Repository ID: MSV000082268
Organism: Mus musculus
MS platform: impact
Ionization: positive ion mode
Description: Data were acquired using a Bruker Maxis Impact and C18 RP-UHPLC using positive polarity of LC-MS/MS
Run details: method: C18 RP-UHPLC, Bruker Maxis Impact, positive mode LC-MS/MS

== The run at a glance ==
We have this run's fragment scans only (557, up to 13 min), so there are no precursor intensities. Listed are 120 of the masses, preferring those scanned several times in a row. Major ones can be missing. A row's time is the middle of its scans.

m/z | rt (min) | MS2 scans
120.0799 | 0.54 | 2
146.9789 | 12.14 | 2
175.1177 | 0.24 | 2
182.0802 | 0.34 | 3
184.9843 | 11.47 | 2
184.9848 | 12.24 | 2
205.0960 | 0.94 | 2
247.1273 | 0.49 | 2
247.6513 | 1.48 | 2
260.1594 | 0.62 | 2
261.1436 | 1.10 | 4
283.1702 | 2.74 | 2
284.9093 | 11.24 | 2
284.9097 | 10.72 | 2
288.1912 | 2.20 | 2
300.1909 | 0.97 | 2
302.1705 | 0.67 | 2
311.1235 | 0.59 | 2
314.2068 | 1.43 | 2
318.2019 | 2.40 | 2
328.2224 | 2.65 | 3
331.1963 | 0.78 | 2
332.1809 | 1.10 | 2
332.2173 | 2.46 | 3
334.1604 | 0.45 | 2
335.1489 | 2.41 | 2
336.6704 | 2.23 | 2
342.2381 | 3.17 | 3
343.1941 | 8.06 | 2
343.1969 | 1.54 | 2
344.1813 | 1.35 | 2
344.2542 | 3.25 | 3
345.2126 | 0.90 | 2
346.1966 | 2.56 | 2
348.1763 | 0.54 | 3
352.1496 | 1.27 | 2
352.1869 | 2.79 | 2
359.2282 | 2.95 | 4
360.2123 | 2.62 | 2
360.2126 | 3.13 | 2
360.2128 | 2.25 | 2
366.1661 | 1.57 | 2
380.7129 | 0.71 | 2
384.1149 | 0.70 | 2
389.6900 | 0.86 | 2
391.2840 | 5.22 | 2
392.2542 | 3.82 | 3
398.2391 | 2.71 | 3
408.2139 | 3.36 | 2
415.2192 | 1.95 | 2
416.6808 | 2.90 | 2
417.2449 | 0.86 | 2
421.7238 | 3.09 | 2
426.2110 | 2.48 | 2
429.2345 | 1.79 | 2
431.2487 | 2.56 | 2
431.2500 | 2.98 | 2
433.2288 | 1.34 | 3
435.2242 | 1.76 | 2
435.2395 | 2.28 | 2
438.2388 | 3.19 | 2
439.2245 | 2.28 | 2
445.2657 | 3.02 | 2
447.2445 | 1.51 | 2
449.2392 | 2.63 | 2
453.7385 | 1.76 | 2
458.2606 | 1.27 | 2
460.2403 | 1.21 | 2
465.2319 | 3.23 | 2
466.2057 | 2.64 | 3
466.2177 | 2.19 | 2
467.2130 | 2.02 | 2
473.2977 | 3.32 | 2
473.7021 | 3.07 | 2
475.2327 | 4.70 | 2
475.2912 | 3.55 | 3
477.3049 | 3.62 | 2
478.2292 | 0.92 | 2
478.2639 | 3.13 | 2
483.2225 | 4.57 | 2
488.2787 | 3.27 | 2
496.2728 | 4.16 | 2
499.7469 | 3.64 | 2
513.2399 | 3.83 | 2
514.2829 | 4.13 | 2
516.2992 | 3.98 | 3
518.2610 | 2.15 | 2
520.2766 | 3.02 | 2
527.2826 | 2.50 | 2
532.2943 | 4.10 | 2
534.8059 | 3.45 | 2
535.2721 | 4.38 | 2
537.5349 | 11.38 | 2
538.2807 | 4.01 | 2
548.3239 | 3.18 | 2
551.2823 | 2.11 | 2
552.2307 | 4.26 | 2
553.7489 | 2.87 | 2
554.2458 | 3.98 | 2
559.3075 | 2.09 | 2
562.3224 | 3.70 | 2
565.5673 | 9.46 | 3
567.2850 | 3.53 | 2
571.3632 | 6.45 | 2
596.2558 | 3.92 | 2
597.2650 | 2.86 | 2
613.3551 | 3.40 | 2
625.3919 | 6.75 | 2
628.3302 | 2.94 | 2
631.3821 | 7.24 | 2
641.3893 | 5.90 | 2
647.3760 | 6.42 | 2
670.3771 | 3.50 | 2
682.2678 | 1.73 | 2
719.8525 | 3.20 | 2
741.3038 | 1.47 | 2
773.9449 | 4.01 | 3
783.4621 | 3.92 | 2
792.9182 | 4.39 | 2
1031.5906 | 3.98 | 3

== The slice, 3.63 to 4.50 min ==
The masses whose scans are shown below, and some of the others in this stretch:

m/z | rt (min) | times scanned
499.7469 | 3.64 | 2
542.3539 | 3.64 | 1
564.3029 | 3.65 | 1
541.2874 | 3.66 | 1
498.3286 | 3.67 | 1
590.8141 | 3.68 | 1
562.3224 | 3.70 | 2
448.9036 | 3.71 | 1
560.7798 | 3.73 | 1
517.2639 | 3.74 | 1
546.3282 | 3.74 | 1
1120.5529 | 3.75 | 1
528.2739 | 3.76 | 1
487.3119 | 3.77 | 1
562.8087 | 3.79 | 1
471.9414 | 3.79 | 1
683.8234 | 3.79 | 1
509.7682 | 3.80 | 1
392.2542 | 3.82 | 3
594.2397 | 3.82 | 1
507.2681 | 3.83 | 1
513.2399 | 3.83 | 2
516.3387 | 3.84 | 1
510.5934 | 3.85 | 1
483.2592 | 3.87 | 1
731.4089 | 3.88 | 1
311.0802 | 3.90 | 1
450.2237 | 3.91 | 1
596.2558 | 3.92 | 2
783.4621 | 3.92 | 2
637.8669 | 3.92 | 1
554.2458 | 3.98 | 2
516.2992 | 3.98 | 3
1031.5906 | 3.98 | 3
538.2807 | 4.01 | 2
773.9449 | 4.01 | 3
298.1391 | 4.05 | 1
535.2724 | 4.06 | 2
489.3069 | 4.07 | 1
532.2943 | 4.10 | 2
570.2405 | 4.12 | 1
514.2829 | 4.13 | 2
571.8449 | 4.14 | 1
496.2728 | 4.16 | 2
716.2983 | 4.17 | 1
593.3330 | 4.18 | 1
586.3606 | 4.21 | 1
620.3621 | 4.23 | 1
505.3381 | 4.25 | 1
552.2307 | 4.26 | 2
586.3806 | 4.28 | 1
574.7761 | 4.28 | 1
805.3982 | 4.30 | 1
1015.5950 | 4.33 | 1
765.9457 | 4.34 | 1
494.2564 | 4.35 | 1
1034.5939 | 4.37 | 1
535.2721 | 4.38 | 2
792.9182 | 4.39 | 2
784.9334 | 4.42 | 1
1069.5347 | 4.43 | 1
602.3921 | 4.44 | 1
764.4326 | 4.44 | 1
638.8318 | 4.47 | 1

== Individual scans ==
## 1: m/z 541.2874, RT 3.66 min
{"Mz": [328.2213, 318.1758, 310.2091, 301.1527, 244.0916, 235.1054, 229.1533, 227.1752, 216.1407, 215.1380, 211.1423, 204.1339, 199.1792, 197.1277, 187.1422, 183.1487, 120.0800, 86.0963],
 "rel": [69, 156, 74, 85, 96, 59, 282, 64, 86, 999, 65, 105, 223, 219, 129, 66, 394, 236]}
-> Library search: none. No confident formula. Fragments with one fitting formula: 86.0963 C5H12N+.

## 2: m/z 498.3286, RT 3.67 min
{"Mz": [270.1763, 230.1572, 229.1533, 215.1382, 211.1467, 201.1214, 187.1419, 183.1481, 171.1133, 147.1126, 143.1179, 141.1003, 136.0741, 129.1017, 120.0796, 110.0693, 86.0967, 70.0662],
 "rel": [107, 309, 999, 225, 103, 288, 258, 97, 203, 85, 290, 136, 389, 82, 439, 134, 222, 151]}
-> Ion formula probably C24H44N5O6+.
Peaks: m/z 86.0967 C5H12N+; m/z 129.1017 C6H13N2O+; m/z 136.0741 C8H10NO+; m/z 143.1179 C7H15N2O+; m/z 147.1126 C6H15N2O2+; m/z 183.1481 C10H19N2O+; m/z 201.1214 C9H17N2O3+; m/z 211.1467 C16H19+; m/z 215.1382 C10H19N2O3+; m/z 229.1533 C11H21N2O3+; m/z 270.1763 C8H24N5O5+

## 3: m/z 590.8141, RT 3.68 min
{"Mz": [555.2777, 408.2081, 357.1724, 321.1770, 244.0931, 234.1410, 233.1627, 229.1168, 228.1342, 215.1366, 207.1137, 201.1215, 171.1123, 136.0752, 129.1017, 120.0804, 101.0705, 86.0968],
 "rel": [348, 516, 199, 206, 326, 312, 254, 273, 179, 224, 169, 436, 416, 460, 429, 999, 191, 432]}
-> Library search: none. No confident formula. Fragments with one fitting formula: 136.0752 C8H10NO+, 129.1017 C6H13N2O+, 101.0705 C4H9N2O+.

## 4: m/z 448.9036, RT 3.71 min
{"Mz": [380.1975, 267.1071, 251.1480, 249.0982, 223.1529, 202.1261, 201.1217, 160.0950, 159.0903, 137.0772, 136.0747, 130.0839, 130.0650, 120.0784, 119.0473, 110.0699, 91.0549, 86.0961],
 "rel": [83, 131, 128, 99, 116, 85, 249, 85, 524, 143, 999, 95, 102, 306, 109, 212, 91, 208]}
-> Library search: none. No confident formula. Fragments with one fitting formula: 159.0903 C10H11N2+, 130.0650 C9H8N+, 110.0699 C5H8N3+, 86.0961 C5H12N+.

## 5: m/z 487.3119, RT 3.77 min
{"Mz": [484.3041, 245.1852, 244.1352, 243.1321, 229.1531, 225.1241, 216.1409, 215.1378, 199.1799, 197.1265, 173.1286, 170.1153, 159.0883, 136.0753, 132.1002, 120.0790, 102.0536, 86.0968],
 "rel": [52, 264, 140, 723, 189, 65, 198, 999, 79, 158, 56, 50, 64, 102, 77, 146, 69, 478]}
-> Likely formula C23H42N4O7 ([M+H]+, ion C23H43N4O7+).
Peaks: m/z 86.0968 C5H12N+; m/z 102.0536 C4H8NO2+; m/z 132.1002 C6H14NO2+; m/z 136.0753 C8H10NO+; m/z 197.1265 C10H17N2O2+; m/z 199.1799 C11H23N2O+; m/z 215.1378 C10H19N2O3+; m/z 229.1531 C11H21N2O3+; m/z 243.1321 C11H19N2O4+; m/z 245.1852 C12H25N2O3+

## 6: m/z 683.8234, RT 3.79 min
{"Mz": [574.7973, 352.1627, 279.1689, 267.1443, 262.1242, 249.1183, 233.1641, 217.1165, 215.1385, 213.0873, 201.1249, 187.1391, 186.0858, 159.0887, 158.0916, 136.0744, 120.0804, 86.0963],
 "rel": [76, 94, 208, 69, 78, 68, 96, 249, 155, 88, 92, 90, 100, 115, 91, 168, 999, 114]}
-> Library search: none. No confident formula. Fragments with one fitting formula: 86.0963 C5H12N+.

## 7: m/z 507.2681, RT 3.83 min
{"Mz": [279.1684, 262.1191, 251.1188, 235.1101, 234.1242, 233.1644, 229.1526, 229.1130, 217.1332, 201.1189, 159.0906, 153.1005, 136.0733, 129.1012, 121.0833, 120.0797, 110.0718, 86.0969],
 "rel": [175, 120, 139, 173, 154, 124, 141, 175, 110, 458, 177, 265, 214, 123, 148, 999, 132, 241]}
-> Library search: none. No confident formula. Fragments with one fitting formula: 159.0906 C10H11N2+.

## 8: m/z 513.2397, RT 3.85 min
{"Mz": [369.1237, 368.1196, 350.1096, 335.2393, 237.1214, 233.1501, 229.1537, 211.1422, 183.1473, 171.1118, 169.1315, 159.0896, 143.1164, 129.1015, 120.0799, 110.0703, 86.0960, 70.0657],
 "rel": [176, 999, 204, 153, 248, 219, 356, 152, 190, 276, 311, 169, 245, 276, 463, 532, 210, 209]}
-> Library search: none. No confident formula. Fragments with one fitting formula: 129.1015 C6H13N2O+, 110.0703 C5H8N3+, 86.0960 C5H12N+.

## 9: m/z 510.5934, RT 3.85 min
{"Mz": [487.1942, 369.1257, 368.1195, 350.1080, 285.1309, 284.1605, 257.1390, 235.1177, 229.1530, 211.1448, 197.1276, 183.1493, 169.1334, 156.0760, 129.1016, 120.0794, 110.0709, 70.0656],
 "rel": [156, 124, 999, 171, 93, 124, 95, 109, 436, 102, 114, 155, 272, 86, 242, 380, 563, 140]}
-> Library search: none. No confident formula. Fragments with one fitting formula: 129.1016 C6H13N2O+.

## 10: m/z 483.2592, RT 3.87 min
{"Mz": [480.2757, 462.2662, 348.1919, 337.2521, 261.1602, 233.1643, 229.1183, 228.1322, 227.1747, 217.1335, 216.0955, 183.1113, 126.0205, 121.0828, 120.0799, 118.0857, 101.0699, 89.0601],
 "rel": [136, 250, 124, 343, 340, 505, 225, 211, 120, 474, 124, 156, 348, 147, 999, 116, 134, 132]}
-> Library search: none. No confident formula. Fragments with one fitting formula: 118.0857 C5H12NO2+, 101.0699 C4H9N2O+.

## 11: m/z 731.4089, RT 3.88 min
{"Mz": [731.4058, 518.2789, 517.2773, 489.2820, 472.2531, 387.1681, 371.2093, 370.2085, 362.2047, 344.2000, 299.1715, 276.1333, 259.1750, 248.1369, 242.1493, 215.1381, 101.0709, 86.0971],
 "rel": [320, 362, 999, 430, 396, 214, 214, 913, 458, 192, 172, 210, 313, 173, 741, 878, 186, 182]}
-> Likely formula C35H54N8O9 ([M+H]+, ion C35H55N8O9+). Likely class: Polypeptides.
Peaks: m/z 101.0709 C4H9N2O+; m/z 215.1381 C10H19N2O3+; m/z 242.1493 C11H20N3O3+; m/z 248.1369 C13H18N3O2+; m/z 259.1750 C11H23N4O3+; m/z 276.1333 C14H18N3O3+; m/z 299.1715 C14H19N8+; m/z 387.1681 C24H23N2O3+; m/z 517.2773 C29H41O8+; m/z 731.4058 C35H55N8O9+ (precursor)

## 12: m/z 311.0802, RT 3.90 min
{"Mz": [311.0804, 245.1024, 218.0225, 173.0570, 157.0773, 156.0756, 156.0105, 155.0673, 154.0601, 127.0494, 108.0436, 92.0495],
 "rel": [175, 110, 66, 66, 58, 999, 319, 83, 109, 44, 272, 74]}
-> Likely Sulfadimethoxine, COc1cc(NS(=O)(=O)c2ccc(N)cc2)nc(OC)n1 (C12H14N4O4S, [M+H]+). Likely class: Benzene and substituted derivatives.
Structure candidates for C12H14N4O4S [M+H]+, most likely first: 0.79 Sulfadimethoxine, COc1cc(NS(=O)(=O)c2ccc(N)cc2)nc(OC)n1; 0.09 sulphamoprine, COc1cc(OC)nc(NS(=O)(=O)c2ccc(N)cc2)n1; 0.05 Sulfadoxine, COc1ncnc(NS(=O)(=O)c2ccc(N)cc2)c1OC; 0.07 none of these
Peaks: m/z 92.0495 C6H6N+; m/z 108.0436 C6H6NO+; m/z 127.0494 C5H7N2O2+ (loss of C7H8N2O2S); m/z 154.0601 C6H8N3O2+ (loss of C6H7NO2S); m/z 156.0105 C6H6NO2S+ (loss of C6H9N3O2); m/z 156.0756 C6H10N3O2+ (loss of C6H5NO2S); m/z 218.0225 C6H8N3O4S+ (loss of C6H7N); m/z 245.1024 C12H13N4O2+ (loss of H2O2S); m/z 311.0804 C12H15N4O4S+ (precursor)

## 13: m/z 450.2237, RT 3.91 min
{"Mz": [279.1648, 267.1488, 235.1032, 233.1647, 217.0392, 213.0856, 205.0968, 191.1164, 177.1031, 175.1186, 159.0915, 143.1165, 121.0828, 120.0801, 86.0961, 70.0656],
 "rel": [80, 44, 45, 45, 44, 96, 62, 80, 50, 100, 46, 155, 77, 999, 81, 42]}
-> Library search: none. No confident formula. Fragments with one fitting formula: 86.0961 C5H12N+.

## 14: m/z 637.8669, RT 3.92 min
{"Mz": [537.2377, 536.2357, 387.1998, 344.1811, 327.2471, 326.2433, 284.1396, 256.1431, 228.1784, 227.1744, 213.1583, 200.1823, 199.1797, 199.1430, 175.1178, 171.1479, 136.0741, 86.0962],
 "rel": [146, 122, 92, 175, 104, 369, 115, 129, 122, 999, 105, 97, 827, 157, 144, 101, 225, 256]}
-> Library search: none. No confident formula. Fragments with one fitting formula: 86.0962 C5H12N+.

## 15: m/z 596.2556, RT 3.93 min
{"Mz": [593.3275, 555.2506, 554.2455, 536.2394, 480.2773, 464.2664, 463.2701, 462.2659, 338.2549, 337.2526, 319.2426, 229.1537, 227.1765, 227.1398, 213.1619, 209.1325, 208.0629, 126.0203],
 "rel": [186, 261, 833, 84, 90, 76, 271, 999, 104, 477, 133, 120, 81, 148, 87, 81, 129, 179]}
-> Likely formula C26H45NO10S2 ([M+H]+, ion C26H46NO10S2+).

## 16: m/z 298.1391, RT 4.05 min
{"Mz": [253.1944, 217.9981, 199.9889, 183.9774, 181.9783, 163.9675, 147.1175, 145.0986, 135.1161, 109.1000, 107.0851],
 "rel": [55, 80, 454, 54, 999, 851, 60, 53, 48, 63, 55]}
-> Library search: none. No confident formula. Fragments with one fitting formula: 109.1000 C8H13+, 107.0851 C8H11+.

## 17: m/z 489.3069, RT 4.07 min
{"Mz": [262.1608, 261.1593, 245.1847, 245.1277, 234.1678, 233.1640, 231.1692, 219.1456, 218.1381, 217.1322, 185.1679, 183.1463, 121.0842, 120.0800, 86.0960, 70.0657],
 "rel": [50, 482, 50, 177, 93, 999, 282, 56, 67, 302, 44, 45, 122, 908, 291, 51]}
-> Likely formula C26H40N4O5 ([M+H]+, ion C26H41N4O5+).
Peaks: m/z 86.0960 C5H12N+; m/z 217.1322 C13H17N2O+; m/z 231.1692 C11H23N2O3+; m/z 233.1640 C14H21N2O+; m/z 245.1277 C14H17N2O2+; m/z 245.1847 C12H25N2O3+; m/z 261.1593 C15H21N2O2+

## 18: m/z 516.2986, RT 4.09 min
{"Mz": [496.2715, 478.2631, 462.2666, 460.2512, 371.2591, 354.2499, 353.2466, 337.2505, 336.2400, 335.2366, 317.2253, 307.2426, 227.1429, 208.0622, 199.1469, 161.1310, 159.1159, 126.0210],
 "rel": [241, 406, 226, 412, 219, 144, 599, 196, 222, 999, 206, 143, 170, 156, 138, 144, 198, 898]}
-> [M+H]+ of C26H45NO7S; probably Taurocholic acid, CC(CCC(=O)NCCS(=O)(=O)O)C1CCC2C3C(O)CC4CC(O)CCC4(C)C3CC(O)C12C or a near isomer. Likely class: Steroids and steroid derivatives.
Structure candidates for C26H45NO7S [M+H]+, most likely first: 0.06 Taurocholic acid, CC(CCC(=O)NCCS(=O)(=O)O)C1CCC2C3C(O)CC4CC(O)CCC4(C)C3CC(O)C12C; 0.06 CC(CCC(=O)NCCS(=O)(=O)O)C1CCC2C3(O)CCC4CC(O)CCC4(C)C3CC(O)C12C; 0.06 CC(CCC(=O)O)C1CCC2C3C(O)CC4CC(O)CC(S(=O)(=O)CCN)C4(C)C3CC(O)C12C; 0.82 none of these
Peaks: m/z 126.0210 C2H8NO3S+; m/z 159.1159 C12H15+; m/z 161.1310 C12H17+; m/z 199.1469 C15H19+; m/z 208.0622 C7H14NO4S+; m/z 307.2426 C20H35S+; m/z 317.2253 C24H29+; m/z 337.2505 C24H33O+; m/z 371.2591 C21H39O3S+ (loss of C5H7NO4); m/z 462.2666 C26H40NO4S+ (loss of 3 H2O)

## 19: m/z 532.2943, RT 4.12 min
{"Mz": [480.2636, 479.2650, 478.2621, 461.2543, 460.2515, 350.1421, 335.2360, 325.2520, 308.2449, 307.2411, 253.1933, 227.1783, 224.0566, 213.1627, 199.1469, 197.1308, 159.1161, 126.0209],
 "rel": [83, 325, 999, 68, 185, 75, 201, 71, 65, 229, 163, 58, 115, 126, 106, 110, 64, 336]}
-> Likely formula C26H45NO8S ([M+H]+, ion C26H46NO8S+).

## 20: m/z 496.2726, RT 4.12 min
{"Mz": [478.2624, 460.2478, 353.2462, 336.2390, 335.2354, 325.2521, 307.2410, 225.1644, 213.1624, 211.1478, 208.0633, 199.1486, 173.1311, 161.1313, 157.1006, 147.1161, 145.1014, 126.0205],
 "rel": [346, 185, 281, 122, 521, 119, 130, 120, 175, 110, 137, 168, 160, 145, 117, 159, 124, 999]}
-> Comes out with scan 19, and the two masses fit one molecule, C26H45NO8S, as [M+H]+ there and [M+H-2H2O]+ here. So this ion is probably C26H42NO6S+.
Peaks: m/z 126.0205 C2H8NO3S+; m/z 147.1161 C11H15+; m/z 157.1006 C12H13+; m/z 161.1313 C12H17+; m/z 173.1311 C13H17+; m/z 208.0633 C7H14NO4S+; m/z 211.1478 C16H19+; m/z 213.1624 C16H21+; m/z 307.2410 C23H31+; m/z 335.2354 C24H31O+; m/z 353.2462 C24H33O2+; m/z 460.2478 C26H38NO4S+ (loss of 2 H2O)

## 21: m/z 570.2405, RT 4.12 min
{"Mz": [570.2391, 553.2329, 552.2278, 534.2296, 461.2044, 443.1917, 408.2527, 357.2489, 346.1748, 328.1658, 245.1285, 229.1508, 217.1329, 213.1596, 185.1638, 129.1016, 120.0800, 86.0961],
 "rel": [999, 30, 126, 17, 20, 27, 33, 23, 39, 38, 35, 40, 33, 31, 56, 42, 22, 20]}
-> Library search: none. Candidate ion formulas, none certain: C27H35F3N3O7+, score 0.10. Losses from the precursor: H2O to 552.2278. Fragments with one fitting formula: 129.1016 C6H13N2O+, 86.0961 C5H12N+.

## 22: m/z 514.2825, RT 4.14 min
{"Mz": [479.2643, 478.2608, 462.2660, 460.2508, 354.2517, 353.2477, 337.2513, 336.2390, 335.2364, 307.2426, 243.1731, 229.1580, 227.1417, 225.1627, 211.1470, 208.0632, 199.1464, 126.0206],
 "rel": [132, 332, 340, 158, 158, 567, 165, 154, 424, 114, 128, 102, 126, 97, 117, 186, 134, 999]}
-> Elutes with scan 19, and the two masses fit one molecule, C26H45NO8S, as [M+H]+ there and [M+H-H2O]+ here. That would make the ion C26H44NO7S+.
Peaks: m/z 126.0206 C2H8NO3S+; m/z 199.1464 C15H19+; m/z 208.0632 C7H14NO4S+; m/z 211.1470 C16H19+; m/z 225.1627 C17H21+; m/z 227.1417 C16H19O+; m/z 229.1580 C16H21O+; m/z 243.1731 C17H23O+; m/z 337.2513 C24H33O+; m/z 353.2477 C21H37O2S+ (loss of C5H7NO5); m/z 478.2608 C26H40NO5S+ (loss of 2 H2O)

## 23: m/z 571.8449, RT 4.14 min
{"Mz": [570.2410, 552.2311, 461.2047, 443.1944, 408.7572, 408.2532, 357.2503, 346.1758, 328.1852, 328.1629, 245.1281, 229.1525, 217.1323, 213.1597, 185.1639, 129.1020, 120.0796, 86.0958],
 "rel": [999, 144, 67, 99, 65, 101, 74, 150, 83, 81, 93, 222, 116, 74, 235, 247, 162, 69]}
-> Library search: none. No confident formula. Fragments with one fitting formula: 129.1020 C6H13N2O+, 86.0958 C5H12N+.

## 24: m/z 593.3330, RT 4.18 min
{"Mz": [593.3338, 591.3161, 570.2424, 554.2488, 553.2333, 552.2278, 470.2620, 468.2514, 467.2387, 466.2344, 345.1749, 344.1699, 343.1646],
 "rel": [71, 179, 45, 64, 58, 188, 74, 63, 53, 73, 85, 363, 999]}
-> Likely formula C33H44N4O6 ([M+H]+, ion C33H45N4O6+). Likely class: Tetrapyrroles and derivatives.
Structure candidates for C33H44N4O6 [M+H]+, most likely first: 0.12 CCC1=C(C)C(=O)NC1CC1=NC(=Cc2[nH]c(CC3NC(=O)C(CC)C3C)c(C)c2CCC(=O)O)C(CCC(=O)O)=C1C (in silico); 0.04 CCC=C(C)C(Cc1[nH]c(C=C2N=C(CC3NC(=O)C(C)=C3CC)C(C)=C2CCC(=O)O)c(CCC(=O)O)c1C)NC=O; 0.84 none of these
Peaks: m/z 343.1646 C19H23N2O4+; m/z 466.2344 C31H32NO3+; m/z 467.2387 C28H35O6+ (loss of C5H10N4); m/z 468.2514 C31H34NO3+; m/z 470.2620 C26H36N3O5+ (loss of C7H9NO); m/z 593.3338 C33H45N4O6+ (precursor)

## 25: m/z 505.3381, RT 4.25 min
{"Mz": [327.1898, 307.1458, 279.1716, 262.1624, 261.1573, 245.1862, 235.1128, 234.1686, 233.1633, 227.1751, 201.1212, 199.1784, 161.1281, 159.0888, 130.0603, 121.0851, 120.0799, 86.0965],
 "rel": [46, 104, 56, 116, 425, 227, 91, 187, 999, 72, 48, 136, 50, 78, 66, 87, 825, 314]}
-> Likely formula C27H44N4O5 ([M+H]+, ion C27H45N4O5+). Likely class: Polypeptides.
Peaks: m/z 86.0965 C5H12N+; m/z 130.0603 C4H8N3O2+; m/z 161.1281 C7H17N2O2+; m/z 199.1784 C11H23N2O+; m/z 201.1212 C9H17N2O3+; m/z 227.1751 C12H23N2O2+; m/z 233.1633 C14H21N2O+; m/z 245.1862 C15H23N3+•; m/z 261.1573 C15H21N2O2+; m/z 327.1898 C16H27N2O5+ (loss of C11H18N2)

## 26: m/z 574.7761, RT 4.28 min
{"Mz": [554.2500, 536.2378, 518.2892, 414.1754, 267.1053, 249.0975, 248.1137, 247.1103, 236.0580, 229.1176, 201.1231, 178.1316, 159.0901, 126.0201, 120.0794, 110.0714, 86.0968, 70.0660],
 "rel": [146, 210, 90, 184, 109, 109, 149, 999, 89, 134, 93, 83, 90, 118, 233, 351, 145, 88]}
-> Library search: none. No confident formula. Fragments with one fitting formula: 159.0901 C10H11N2+.

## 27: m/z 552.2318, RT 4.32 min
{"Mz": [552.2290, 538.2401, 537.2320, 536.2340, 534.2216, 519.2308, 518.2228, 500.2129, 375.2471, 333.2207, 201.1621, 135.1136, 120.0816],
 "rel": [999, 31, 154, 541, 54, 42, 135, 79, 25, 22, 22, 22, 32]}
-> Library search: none. Candidate ion formulas, none certain: C25H40NNaO9P+, score 0.46.

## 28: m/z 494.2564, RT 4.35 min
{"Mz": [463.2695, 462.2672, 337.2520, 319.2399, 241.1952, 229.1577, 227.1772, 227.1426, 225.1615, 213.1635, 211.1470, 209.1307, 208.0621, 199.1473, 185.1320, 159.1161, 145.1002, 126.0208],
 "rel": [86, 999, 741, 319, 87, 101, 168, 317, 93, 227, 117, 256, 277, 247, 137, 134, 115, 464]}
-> The ion is C26H40NO6S+. Likely class: Steroids and steroid derivatives. A better scan would help confirm this.
Structure candidates, most likely first: 0.10 CC(CCC(=O)NCCS(=O)(=O)O)C1CCC2C3C(O)CC4=CC(=O)CCC4(C)C3CC(O)C12C as [M+H-H2O]+ (in silico); 0.08 CC(CCC(=O)NCCS(=O)(=O)O)C1CCC2C3C=CC4=CC(=O)CCC4(C)C3CC(O)C12C as [M+H]+ (in silico); 0.82 none of these
Peaks: m/z 126.0208 C2H8NO3S+; m/z 145.1002 C11H13+; m/z 159.1161 C12H15+; m/z 185.1320 C14H17+; m/z 199.1473 C15H19+; m/z 208.0621 C7H14NO4S+; m/z 209.1307 C16H17+; m/z 211.1470 C16H19+; m/z 213.1635 C16H21+; m/z 225.1615 C17H21+; m/z 227.1426 C16H19O+; m/z 227.1772 C17H23+; m/z 229.1577 C16H21O+; m/z 319.2399 C24H31+

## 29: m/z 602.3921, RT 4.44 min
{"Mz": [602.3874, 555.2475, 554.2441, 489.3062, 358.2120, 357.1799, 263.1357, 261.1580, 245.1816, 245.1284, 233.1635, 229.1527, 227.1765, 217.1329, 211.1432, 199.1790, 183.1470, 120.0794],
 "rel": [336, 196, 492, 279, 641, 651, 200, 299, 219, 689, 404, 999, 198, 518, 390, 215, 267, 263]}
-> Ion formula probably C32H52N5O6+. Likely class: Polypeptides.
Structure candidates for C32H51N5O6 [M+H]+, most likely first: 0.15 CC(C)CC(N)C(=O)NC(CC(C)C)C(=O)N1CCCC1C(=O)NC(Cc1ccccc1)C(=O)NC(CC(C)C)C(=O)O; 0.03 CCC(C)C(NC(=O)C(Cc1ccccc1)NC(=O)C1CCCN1C(=O)C(N)CC(C)C)C(=O)NC(CC(C)C)C(=O)O (in silico); 0.03 CCC(C)C(N)C(=O)N1CCCC1C(=O)NC(Cc1ccccc1)C(=O)NC(CC(C)C)C(=O)NC(C(=O)O)C(C)CC (in silico); 0.79 none of these
Peaks: m/z 199.1790 C11H23N2O+; m/z 211.1432 C11H19N2O2+; m/z 217.1329 C13H17N2O+; m/z 229.1527 C11H21N2O3+; m/z 233.1635 C14H21N2O+; m/z 261.1580 C15H21N2O2+; m/z 357.1799 C20H25N2O4+; m/z 602.3874 C32H52N5O6+ (precursor)

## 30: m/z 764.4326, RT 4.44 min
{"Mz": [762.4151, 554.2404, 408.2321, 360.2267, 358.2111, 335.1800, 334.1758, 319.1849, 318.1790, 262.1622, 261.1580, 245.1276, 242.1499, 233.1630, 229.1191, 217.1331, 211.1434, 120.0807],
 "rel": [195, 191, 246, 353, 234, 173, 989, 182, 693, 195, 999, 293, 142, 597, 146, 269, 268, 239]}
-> Ion formula probably C40H58N7O8+.
Peaks: m/z 211.1434 C11H19N2O2+; m/z 217.1331 C13H17N2O+; m/z 229.1191 C11H13N6+; m/z 233.1630 C14H21N2O+; m/z 245.1276 C14H17N2O2+; m/z 261.1580 C15H21N2O2+; m/z 318.1790 C17H24N3O3+; m/z 358.2111 C20H28N3O3+; m/z 360.2267 C20H30N3O3+

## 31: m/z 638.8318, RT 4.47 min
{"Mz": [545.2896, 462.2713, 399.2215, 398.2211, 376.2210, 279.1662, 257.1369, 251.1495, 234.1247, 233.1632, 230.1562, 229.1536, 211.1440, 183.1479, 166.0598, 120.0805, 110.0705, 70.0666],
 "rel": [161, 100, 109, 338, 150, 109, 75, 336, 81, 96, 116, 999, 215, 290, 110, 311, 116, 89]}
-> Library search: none. No confident formula. Fragments with one fitting formula: 110.0705 C5H8N3+.

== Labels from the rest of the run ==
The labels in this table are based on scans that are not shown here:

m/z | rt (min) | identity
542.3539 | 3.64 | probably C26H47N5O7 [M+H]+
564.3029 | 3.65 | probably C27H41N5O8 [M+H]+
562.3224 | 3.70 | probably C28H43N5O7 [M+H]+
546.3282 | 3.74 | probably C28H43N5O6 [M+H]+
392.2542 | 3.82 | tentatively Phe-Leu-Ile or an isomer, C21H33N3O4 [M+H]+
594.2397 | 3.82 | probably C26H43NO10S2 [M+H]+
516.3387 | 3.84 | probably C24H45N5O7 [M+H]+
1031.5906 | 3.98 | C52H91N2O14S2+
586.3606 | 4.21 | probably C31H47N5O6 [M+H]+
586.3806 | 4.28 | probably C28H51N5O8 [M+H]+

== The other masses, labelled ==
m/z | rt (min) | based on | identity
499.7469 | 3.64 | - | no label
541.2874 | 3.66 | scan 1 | no label
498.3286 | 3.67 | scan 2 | tentatively C24H44N5O6+
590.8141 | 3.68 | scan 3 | no label
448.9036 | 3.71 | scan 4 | no label
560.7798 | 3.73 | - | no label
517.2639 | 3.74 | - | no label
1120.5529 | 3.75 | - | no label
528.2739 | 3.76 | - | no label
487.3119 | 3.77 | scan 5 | probably C23H42N4O7 [M+H]+
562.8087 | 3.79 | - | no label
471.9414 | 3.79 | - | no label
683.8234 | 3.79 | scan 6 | no label
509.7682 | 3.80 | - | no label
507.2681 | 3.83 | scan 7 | no label
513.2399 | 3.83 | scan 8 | no label
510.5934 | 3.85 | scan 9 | no label
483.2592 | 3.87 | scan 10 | no label
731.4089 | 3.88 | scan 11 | probably C35H54N8O9 [M+H]+
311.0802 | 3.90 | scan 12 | likely Sulfadimethoxine, C12H14N4O4S [M+H]+, often an added standard
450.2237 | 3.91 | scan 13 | no label
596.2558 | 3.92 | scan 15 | probably C26H45NO10S2 [M+H]+
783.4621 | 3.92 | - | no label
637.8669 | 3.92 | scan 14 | no label
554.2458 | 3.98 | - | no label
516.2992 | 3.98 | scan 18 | likely Taurocholic acid or an isomer, C26H45NO7S [M+H]+
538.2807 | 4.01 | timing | probably [M+Na]+ of the molecule that gives 516.2992 (likely Taurocholic acid or an isomer)
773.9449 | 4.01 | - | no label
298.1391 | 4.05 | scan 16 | no label
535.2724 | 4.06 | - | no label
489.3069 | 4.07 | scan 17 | probably C26H40N4O5 [M+H]+
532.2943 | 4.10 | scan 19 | probably C26H45NO8S [M+H]+
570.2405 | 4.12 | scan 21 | no label
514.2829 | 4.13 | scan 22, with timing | probably [M+H-H2O]+ of the molecule that gives 532.2943 (C26H45NO8S)
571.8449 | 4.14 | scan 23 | no label
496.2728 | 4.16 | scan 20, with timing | probably [M+H-2H2O]+ of the molecule that gives 532.2943 (C26H45NO8S)
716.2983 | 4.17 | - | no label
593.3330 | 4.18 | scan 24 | probably C33H44N4O6 [M+H]+
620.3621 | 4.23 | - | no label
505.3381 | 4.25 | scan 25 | probably C27H44N4O5 [M+H]+
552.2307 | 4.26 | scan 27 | no label
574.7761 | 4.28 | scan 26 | no label
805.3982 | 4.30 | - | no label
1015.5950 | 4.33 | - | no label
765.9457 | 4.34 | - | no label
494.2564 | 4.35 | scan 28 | probably C26H40NO6S+
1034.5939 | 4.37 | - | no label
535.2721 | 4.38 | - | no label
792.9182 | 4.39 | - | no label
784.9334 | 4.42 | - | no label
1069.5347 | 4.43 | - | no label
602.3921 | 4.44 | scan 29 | tentatively C32H52N5O6+
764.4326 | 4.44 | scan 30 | tentatively C40H58N7O8+
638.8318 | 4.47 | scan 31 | no label

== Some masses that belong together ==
- At 3.98 min, 2 masses probably come from one molecule, likely Taurocholic acid or an isomer (C26H45NO7S): 516.2992 [M+H]+ and 538.2807 [M+Na]+.
- At 4.10 min, 3 masses probably come from one molecule, C26H45NO8S: 532.2943 [M+H]+, 514.2829 [M+H-H2O]+ and 496.2728 [M+H-2H2O]+.